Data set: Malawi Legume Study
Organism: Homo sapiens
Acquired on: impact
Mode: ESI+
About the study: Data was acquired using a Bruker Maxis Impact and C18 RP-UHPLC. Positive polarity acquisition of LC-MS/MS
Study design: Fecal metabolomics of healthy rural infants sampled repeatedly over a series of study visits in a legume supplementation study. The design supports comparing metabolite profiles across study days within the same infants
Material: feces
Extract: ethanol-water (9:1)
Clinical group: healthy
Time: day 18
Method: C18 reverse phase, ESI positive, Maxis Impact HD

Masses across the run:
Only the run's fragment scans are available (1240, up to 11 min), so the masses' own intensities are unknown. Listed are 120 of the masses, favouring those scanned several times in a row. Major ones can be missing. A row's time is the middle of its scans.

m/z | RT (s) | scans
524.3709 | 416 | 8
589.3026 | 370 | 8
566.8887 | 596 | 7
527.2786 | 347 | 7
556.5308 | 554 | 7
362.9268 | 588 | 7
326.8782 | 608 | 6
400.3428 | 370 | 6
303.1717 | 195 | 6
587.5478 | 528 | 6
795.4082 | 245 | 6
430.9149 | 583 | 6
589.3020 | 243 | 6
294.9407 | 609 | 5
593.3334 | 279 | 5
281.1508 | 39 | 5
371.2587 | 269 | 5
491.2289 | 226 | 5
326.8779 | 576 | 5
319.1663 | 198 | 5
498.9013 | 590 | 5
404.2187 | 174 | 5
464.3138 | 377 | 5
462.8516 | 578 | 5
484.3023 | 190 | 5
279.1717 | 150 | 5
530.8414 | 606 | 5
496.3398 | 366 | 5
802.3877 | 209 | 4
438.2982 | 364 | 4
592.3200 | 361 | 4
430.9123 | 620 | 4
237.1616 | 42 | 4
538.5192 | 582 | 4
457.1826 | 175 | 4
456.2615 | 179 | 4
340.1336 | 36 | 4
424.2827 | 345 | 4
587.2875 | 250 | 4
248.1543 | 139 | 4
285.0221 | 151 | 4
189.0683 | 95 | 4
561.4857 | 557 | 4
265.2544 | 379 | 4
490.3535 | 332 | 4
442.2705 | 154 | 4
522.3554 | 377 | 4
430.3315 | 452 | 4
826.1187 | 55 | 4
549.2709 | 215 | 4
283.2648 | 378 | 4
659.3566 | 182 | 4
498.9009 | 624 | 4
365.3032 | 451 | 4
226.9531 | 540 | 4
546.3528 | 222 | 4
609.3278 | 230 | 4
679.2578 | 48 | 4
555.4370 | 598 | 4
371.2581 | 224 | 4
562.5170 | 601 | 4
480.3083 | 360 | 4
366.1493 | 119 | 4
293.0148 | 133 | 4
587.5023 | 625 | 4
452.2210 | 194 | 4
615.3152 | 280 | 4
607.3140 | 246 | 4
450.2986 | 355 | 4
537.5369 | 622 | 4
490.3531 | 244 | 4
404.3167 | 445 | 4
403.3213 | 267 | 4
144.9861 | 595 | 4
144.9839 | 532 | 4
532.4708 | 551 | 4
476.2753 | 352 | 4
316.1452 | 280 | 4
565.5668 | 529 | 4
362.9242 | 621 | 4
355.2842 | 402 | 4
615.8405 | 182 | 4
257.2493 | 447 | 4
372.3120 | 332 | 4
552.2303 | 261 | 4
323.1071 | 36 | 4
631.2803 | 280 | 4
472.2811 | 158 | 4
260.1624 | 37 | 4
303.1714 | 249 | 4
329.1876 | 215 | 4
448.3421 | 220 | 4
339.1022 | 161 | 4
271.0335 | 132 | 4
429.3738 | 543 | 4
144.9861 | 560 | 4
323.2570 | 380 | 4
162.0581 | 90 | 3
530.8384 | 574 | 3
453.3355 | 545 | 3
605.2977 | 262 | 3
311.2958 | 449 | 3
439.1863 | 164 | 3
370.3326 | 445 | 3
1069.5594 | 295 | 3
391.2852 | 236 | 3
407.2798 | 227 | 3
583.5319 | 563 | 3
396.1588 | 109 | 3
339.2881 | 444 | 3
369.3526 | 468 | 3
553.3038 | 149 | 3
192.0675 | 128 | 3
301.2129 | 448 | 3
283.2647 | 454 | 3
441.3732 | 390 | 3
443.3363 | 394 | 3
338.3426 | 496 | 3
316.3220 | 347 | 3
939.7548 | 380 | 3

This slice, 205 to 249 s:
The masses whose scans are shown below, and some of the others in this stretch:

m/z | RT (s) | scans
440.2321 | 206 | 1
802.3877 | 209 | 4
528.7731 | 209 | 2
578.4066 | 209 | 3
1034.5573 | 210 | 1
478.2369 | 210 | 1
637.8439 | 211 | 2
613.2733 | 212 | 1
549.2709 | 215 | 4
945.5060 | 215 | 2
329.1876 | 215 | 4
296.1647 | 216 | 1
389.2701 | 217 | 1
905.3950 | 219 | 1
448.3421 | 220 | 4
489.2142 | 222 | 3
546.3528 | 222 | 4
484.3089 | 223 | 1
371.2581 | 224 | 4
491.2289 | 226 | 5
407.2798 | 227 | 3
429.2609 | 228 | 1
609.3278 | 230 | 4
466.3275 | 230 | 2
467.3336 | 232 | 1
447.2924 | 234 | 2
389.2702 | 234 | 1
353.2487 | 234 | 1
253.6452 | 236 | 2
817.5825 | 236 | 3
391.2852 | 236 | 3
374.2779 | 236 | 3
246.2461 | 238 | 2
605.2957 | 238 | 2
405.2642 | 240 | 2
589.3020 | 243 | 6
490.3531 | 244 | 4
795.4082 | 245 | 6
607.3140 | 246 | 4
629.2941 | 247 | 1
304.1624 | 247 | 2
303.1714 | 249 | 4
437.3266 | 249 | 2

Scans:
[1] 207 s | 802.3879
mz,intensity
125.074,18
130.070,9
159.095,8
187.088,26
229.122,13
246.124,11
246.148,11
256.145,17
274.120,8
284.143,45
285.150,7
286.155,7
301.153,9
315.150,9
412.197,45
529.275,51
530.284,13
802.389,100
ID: Ion C40H52N9O9+, likely [M+H]+ of C40H51N9O9; structure open. Class: Carboxylic acids and derivatives. A better scan would help confirm this.
Structure candidates for C40H51N9O9 [M+H]+, most likely first:
CC(C)C(NC(=O)C(CCC(N)=O)NC(=O)C(Cc1c[nH]c2ccccc12)NC(=O)C1CCCN1C(=O)C(Cc1c[nH]c2ccccc12)NC(=O)C(N)CO)C(=O)O (in silico): 14%
something else: 86%
Peak assignments:
802.389 C40H52N9O9+ (precursor)
286.155 C16H20N3O2+
256.145 C15H18N3O+
246.124 C13H16N3O2+
229.122 C15H17O2+
187.088 C11H11N2O+

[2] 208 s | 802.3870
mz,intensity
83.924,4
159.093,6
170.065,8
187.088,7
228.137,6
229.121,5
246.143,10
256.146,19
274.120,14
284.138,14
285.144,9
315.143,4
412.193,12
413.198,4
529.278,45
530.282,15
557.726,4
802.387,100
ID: Ion C40H52N9O9+, likely [M+H]+ of C40H51N9O9; structure open. Class: Carboxylic acids and derivatives.
Structure candidates for C40H51N9O9 [M+H]+, most likely first:
CC(C)C(NC(=O)C(CCC(N)=O)NC(=O)C(Cc1c[nH]c2ccccc12)NC(=O)C1CCCN1C(=O)C(Cc1c[nH]c2ccccc12)NC(=O)C(N)CO)C(=O)O (in silico): 18%
something else: 82%
Peak assignments:
802.387 C40H52N9O9+ (precursor)
274.120 C14H16N3O3+
229.121 C11H13N6+
187.088 C11H11N2O+

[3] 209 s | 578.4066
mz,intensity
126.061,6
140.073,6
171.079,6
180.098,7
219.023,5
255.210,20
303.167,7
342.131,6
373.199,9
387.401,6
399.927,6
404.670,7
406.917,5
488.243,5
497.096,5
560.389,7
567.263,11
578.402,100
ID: Tentative composition C33H56NO7+.

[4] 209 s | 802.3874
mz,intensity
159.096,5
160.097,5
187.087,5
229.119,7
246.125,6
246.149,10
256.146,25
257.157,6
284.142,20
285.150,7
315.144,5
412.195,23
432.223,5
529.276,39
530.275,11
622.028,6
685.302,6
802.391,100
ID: Ion C40H52N9O9+, likely [M+H]+ of C40H51N9O9; structure open. Class: Carboxylic acids and derivatives.
Peak assignments:
802.391 C40H52N9O9+ (precursor)
685.302 C36H41N6O8+
285.150 C18H21O3+
257.157 C6H21N6O5+
246.149 C15H20NO2+
246.125 C13H16N3O2+
187.087 C11H11N2O+
160.097 C7H14NO3+

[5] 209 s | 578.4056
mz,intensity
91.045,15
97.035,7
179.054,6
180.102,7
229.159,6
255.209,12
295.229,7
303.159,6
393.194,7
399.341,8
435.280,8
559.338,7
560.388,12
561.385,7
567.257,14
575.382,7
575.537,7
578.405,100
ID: Tentative composition C33H56NO7+. A better scan would help confirm this.

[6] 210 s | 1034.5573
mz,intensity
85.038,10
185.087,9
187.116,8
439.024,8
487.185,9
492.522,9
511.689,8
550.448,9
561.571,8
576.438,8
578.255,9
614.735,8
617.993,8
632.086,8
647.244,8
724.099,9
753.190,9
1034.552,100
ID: Tentative composition C50H84NO21+. A better scan would help confirm this.

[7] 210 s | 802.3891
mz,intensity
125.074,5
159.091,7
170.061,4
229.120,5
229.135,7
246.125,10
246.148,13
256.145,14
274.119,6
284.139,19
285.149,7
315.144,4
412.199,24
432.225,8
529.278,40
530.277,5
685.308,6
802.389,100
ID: Ion C40H52N9O9+, likely [M+H]+ of C40H51N9O9; structure open. Class: Carboxylic acids and derivatives. A better scan would help confirm this.
Peak assignments:
802.389 C40H52N9O9+ (precursor)
285.149 C18H21O3+
274.119 C14H16N3O3+
256.145 C15H18N3O+
170.061 C11H8NO+
159.091 C10H11N2+

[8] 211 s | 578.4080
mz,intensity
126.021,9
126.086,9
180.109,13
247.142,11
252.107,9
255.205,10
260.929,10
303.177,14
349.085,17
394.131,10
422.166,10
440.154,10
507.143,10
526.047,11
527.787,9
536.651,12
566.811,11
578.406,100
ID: Tentative composition C33H56NO7+. A better scan would help confirm this.

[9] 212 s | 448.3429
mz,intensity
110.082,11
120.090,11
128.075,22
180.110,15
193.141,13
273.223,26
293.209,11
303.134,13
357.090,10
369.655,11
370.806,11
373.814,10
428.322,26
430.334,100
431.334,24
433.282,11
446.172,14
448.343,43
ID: Ion formula C27H46NO4+; adduct and structure open.

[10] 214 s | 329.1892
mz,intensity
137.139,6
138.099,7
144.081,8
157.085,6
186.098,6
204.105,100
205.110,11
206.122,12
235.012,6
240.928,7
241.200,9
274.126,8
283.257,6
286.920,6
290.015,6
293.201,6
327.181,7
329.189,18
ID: Tentative composition C16H29N2O3S+.
Peak assignments:
329.189 C16H29N2O3S+ (precursor)
241.200 C15H29S+ loss of CN2O3
206.122 C9H20NO2S+
204.105 C9H18NO2S+
157.085 C8H13O3+
144.081 C10H10N+

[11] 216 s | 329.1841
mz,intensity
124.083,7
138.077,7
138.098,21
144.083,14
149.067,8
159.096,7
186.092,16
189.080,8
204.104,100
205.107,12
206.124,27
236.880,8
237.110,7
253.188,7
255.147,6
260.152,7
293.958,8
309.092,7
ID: Tentative composition C19H25N2O3+. A better scan would help confirm this.

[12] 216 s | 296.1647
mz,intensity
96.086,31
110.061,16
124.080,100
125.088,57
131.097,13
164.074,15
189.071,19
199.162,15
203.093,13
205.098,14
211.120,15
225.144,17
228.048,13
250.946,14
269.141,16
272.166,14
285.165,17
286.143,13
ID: Tentative composition C19H22NO2+. Much of the strong signal is not assigned to this ion.

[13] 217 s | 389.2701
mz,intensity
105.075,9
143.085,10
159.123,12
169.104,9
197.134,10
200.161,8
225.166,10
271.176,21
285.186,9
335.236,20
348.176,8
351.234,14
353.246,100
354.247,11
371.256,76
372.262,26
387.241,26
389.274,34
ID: Ion C24H37O4+, likely [M+H]+ of C24H36O4; structure open. Class: Steroids and steroid derivatives.
Structure candidates for C24H36O4 [M+H]+, most likely first:
3,12-Diketocholanic acid, CC(CCC(=O)O)C1CCC2C3CCC4CC(=O)CCC4(C)C3CC(=O)C12C: 33%
3beta-Hydroxy-11-oxo-5beta-chol-8-en-24-oic Acid, CC(CCC(=O)O)C1CCC2C3=C(C(=O)CC21C)C1(C)CCC(O)CC1CC3: 4%
something else: 63%
Peak assignments:
371.256 C24H35O3+ loss of H2O
353.246 C24H33O2+ loss of 2 H2O
335.236 C24H31O+ loss of 3 H2O
285.186 C19H25O2+
197.134 C15H17+
143.085 C11H11+

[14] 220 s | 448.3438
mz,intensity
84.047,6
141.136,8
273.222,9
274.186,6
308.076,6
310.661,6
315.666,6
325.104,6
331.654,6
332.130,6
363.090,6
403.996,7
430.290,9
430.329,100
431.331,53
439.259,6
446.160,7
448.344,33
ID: Ion formula C27H46NO4+; adduct and structure open. Class: Steroids and steroid derivatives.
Peak assignments:
448.344 C27H46NO4+ (precursor)
430.329 C27H44NO3+ loss of H2O
273.222 C19H29O+

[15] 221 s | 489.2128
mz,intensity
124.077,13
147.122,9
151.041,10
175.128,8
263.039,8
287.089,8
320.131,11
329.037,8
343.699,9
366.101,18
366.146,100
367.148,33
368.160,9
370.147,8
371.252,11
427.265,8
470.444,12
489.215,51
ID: Tentative composition C27H29N4O5+.
Structure candidates for C27H28N4O5 [M+H]+, most likely first:
COc1ccc(C(=O)N2CC3CC(C2)c2c(NC(=O)Nc4ccccc4OC)ccc(=O)n2C3)cc1: 21%
COc1ccc(C(=O)N2CC3CC(C2)c2ccc(NC(=O)Nc4ccccc4OC)c(=O)n2C3)cc1: 8%
COc1ccc(NC(=O)N2CC3CC(C2)c2ccc(NC(=O)COc4ccccc4)c(=O)n2C3)cc1: 7%
COc1ccccc1NC(=O)Nc1ccc2n(c1=O)CC1CC2CN(C(=O)COc2ccccc2)C1: 4%
something else: 60%
Peak assignments:
489.215 C27H29N4O5+ (precursor)
370.147 C24H20NO3+
368.160 C20H22N3O4+

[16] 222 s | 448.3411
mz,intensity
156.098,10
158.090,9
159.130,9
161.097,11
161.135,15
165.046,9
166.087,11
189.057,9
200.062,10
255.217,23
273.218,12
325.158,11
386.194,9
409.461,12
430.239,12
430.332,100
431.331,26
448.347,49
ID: Tentative composition C27H46NO4+. Class: Steroids and steroid derivatives.
Peak assignments:
448.347 C27H46NO4+ (precursor)
430.332 C27H44NO3+ loss of H2O
166.087 C9H12NO2+
161.097 C11H13O+

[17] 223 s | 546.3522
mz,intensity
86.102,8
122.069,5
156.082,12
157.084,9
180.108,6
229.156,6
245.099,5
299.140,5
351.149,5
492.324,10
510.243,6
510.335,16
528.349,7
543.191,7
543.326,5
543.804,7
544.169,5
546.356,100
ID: Tentative composition C30H48N3O6+. A better scan would help confirm this.

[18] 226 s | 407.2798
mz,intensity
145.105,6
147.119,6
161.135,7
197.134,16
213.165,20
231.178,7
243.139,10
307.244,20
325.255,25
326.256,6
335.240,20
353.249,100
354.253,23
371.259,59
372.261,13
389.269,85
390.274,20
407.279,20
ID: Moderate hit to 3-alpha-7-beta-12-keto, CC(CCC(=O)O)C1CCC2C3C(O)CC4CC(O)CCC4(C)C3CC(=O)C12C; C24H38O5 as [M+H]+. The formula is firmer than the structure. (Lipids and lipid-like molecules > Steroids and steroid derivatives).
Peak assignments:
407.279 C24H39O5+ (precursor)
389.269 C24H37O4+ loss of H2O
371.259 C24H35O3+ loss of 2 H2O
353.249 C24H33O2+ loss of 3 H2O
325.255 C23H33O+
307.244 C23H31+
213.165 C16H21+
197.134 C15H17+

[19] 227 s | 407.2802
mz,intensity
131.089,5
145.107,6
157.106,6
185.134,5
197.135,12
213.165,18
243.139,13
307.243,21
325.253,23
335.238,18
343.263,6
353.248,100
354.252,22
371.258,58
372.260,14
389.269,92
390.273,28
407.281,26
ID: Tentative: 3-alpha-7-beta-12-keto (C24H38O5, [M+H]+), CC(CCC(=O)O)C1CCC2C3C(O)CC4CC(O)CCC4(C)C3CC(=O)C12C, or a close isomer. (Lipids and lipid-like molecules / Steroids and steroid derivatives).
Peak assignments:
407.281 C24H39O5+ (precursor)
389.269 C24H37O4+ loss of H2O
371.258 C24H35O3+ loss of 2 H2O
353.248 C24H33O2+ loss of 3 H2O
343.263 C23H35O2+ loss of CH2O2 + H2O
335.238 C24H31O+
325.253 C23H33O+
307.243 C23H31+
213.165 C16H21+
185.134 C14H17+

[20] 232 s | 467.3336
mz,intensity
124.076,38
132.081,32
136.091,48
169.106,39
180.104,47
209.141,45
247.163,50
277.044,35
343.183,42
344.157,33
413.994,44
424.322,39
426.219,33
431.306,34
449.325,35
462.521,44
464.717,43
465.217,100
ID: Neutral losses: H2O to 449.325. Low-mass fragments fit 132.081 C9H10N+. No confident formula. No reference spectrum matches.

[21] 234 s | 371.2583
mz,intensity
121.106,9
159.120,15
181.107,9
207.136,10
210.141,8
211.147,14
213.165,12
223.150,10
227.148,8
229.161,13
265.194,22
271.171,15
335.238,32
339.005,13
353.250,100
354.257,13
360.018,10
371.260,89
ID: Comes out with scan 18, and together they fit one molecule, C24H38O5, as [M+H]+ there and [M+H-2H2O]+ here. The ion is then C24H35O3+.
Peak assignments:
371.260 C24H35O3+ (precursor)
353.250 C24H33O2+ loss of H2O
335.238 C24H31O+ loss of 2 H2O
271.171 C18H23O2+
265.194 C20H25+
213.165 C16H21+
211.147 C16H19+

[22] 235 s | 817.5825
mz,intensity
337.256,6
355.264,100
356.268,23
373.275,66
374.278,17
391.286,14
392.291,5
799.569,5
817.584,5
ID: Ion formula C48H81O10+; adduct and structure open. Class: Steroids and steroid derivatives.
Peak assignments:
817.584 C48H81O10+ (precursor)
799.569 C48H79O9+ loss of H2O
391.286 C24H39O4+
373.275 C24H37O3+
355.264 C24H35O2+
337.256 C24H33O+

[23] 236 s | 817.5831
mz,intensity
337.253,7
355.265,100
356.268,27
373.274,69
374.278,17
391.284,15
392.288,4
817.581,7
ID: Ion formula C48H81O10+; adduct and structure open. Class: Steroids and steroid derivatives.
Peak assignments:
817.581 C48H81O10+ (precursor)
391.284 C24H39O4+
373.274 C24H37O3+
355.265 C24H35O2+
337.253 C24H33O+

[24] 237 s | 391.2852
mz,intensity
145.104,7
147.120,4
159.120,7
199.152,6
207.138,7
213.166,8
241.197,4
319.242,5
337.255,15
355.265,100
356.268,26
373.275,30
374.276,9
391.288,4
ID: Ion formula C24H39O4+; adduct and structure open. Class: Steroids and steroid derivatives.
Peak assignments:
391.288 C24H39O4+ (precursor)
373.275 C24H37O3+ loss of H2O
355.265 C24H35O2+ loss of 2 H2O
337.255 C24H33O+ loss of 3 H2O
319.242 C24H31+
241.197 C18H25+
213.166 C16H21+
207.138 C13H19O2+

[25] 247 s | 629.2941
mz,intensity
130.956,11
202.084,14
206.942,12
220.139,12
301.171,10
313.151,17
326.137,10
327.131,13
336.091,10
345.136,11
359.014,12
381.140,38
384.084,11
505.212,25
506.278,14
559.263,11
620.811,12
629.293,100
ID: Tentative composition C33H42N4NaO7+. Class: Tetrapyrroles and derivatives. This ion alone may not settle the call.
Peak assignments:
629.293 C33H42N4NaO7+ (precursor)
506.278 C31H37N3NaO2+

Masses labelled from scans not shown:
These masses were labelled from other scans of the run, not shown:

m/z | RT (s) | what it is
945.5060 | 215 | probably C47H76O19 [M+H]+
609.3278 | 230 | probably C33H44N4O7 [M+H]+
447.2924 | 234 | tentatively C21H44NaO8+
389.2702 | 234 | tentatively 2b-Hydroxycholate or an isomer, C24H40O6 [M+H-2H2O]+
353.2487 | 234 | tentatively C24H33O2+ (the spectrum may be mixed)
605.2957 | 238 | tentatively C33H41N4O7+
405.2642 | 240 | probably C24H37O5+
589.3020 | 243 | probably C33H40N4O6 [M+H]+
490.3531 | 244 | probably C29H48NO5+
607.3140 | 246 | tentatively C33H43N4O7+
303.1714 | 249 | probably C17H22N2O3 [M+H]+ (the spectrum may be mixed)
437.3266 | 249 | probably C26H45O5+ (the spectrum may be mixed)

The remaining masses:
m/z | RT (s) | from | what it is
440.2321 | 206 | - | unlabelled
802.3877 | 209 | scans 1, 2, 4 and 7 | probably C40H51N9O9 [M+H]+
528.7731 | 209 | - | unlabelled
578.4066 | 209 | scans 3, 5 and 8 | tentatively C33H56NO7+
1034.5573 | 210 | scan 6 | tentatively C50H84NO21+
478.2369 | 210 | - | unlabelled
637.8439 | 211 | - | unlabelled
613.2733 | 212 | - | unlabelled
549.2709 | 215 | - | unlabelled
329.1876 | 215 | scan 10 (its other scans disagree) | tentatively C16H29N2O3S+
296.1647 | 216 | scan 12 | tentatively C19H22NO2+ (the spectrum may be mixed)
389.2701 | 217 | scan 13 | probably C24H36O4 [M+H]+
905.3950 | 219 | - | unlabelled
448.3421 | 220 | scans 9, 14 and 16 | probably C27H46NO4+
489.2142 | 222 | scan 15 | tentatively C27H29N4O5+
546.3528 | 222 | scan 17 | tentatively C30H48N3O6+
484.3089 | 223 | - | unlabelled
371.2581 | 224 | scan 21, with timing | probably [M+H-2H2O]+ of the molecule that gives 407.2798 (tentatively 3-alpha-7-beta-12-keto or an isomer)
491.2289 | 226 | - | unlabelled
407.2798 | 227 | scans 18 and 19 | tentatively 3-alpha-7-beta-12-keto or an isomer, C24H38O5 [M+H]+
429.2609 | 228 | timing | probably [M+Na]+ of the molecule that gives 407.2798 (tentatively 3-alpha-7-beta-12-keto or an isomer)
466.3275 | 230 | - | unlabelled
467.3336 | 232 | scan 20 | unlabelled
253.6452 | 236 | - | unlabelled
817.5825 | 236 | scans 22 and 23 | C48H81O10+
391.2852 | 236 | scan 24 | C24H39O4+
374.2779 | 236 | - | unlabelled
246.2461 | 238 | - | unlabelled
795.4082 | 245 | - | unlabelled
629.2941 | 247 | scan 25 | tentatively C33H42N4NaO7+
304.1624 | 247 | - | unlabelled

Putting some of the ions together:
- At 227 s, 3 masses probably come from one molecule, tentatively 3-alpha-7-beta-12-keto or an isomer (C24H38O5): 407.2798 [M+H]+, 429.2609 [M+Na]+ and 371.2581 [M+H-2H2O]+.